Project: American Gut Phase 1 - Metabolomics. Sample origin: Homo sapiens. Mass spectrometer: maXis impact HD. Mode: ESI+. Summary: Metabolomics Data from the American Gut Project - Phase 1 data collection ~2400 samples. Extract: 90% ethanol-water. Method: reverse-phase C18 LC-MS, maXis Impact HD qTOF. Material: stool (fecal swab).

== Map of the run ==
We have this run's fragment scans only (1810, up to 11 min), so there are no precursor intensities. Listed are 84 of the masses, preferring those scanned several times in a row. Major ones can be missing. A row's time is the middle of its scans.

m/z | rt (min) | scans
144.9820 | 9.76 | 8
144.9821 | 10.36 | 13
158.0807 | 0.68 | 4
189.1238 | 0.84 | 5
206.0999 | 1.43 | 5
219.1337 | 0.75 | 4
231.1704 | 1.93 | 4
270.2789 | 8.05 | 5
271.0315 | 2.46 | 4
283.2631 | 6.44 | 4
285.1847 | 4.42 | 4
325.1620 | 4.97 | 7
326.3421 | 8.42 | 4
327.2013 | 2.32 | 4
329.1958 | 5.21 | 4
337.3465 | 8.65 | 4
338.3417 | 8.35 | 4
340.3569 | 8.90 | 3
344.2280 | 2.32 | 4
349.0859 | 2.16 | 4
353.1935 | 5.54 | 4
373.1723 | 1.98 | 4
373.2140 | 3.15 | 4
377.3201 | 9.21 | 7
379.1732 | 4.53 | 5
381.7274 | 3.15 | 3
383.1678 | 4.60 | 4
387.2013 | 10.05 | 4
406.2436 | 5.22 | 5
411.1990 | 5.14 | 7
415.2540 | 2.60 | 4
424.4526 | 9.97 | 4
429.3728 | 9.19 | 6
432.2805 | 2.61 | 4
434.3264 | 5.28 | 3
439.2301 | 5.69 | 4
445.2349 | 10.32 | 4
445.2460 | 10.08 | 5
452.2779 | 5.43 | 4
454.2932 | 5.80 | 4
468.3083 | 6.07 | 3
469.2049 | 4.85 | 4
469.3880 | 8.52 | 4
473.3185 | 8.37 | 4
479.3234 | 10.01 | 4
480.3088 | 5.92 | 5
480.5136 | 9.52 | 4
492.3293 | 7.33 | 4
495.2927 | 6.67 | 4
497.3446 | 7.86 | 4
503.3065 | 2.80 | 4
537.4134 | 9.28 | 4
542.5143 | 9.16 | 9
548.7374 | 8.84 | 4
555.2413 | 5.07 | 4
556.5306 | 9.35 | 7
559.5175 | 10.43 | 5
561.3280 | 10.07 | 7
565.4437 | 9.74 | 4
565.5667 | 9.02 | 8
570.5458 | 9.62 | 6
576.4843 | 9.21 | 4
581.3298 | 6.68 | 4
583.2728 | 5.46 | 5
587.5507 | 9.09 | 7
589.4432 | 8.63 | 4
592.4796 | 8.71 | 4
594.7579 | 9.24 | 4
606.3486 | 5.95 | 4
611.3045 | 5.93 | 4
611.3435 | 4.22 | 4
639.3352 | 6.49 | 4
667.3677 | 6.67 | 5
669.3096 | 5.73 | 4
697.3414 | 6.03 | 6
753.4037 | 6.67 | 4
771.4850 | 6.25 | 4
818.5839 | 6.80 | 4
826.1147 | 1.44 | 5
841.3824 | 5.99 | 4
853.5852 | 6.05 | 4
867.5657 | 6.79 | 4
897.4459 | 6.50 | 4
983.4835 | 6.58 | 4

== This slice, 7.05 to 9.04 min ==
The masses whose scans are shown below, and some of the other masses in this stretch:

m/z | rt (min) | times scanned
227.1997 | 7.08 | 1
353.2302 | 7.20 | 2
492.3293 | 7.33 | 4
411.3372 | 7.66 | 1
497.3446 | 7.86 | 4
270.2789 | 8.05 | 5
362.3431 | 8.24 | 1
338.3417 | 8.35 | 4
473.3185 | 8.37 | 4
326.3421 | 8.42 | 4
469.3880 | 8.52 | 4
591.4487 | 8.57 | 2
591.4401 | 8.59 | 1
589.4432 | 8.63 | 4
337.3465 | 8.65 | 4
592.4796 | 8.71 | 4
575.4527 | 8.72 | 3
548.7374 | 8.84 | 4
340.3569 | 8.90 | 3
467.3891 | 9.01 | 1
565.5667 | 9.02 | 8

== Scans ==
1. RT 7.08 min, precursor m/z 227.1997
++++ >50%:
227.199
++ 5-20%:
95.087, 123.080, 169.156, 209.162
Tentative composition C14H27O2+. This scan alone may not settle the call.

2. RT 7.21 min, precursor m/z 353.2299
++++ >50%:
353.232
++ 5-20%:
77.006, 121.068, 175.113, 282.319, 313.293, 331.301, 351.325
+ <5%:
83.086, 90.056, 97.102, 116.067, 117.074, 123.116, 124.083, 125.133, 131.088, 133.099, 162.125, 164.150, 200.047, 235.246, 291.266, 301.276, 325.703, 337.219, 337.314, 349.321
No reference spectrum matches. No formula scored well. Low-mass fragments fit 125.133 C9H17+, 97.102 C7H13+, 83.086 C6H11+.

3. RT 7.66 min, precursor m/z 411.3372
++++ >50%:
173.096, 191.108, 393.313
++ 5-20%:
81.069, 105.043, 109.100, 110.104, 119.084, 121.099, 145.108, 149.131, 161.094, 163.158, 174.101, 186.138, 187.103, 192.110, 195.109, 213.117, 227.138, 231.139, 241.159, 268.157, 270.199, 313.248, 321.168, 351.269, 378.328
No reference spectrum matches. No formula scored well. Low-mass fragments fit 109.100 C8H13+, 81.069 C6H9+.

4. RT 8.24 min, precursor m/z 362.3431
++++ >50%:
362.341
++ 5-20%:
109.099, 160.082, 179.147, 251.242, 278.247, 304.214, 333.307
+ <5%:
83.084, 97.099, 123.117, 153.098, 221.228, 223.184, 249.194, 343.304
Composition C24H44NO+; not identified further. This scan alone may not settle the call.

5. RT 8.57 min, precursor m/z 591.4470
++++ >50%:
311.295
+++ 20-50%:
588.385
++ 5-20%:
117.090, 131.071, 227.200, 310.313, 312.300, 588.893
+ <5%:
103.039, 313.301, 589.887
Tentatively CCCCCCCCCCCCCCCCCC(=O)OCCOCCOCCOCCOCCOCCC(=O)OC or a related isomer (C32H62O9, [M+H]+). Estimated probability 0.51.
Annotated peaks: 117.090 C6H13O2+ | 227.200 C14H27O2+ | 311.295 C20H39O2+

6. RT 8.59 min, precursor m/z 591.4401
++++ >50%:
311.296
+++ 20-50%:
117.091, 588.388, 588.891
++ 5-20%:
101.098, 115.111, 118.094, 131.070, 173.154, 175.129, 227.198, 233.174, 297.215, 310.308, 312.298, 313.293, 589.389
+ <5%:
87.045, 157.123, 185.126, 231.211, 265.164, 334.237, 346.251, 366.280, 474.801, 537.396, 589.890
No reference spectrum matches. No formula scored well. Low-mass fragments fit 173.154 C10H21O2+, 117.091 C6H13O2+.

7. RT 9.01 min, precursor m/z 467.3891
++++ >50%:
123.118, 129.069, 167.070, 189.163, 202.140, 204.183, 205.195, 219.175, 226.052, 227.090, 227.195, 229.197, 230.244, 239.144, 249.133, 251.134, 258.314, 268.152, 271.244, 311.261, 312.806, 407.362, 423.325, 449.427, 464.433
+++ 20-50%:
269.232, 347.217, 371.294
Tentative composition C32H51O2+.

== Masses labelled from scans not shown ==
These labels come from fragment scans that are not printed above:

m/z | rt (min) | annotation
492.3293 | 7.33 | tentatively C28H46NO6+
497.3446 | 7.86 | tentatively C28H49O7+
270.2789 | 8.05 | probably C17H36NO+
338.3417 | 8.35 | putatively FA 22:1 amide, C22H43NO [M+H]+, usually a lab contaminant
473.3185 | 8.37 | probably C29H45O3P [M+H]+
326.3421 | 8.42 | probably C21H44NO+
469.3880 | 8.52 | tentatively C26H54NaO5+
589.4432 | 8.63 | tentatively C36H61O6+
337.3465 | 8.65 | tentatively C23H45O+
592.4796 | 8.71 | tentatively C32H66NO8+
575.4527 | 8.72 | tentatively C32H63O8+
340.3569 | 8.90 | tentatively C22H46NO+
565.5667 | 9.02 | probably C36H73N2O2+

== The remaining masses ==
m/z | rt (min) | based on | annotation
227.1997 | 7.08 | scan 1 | tentatively C14H27O2+
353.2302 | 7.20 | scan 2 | unassigned
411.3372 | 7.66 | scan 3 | unassigned
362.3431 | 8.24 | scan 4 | probably C24H44NO+
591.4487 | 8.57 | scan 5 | tentatively CCCCCCCCCCCCCCCCCC(=O)OCCOCCOCCOCCOCCOCCC(=O)OC or an isomer, C32H62O9 [M+H]+, usually a lab contaminant
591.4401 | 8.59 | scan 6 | unassigned
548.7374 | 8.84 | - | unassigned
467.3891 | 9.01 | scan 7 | tentatively C32H51O2+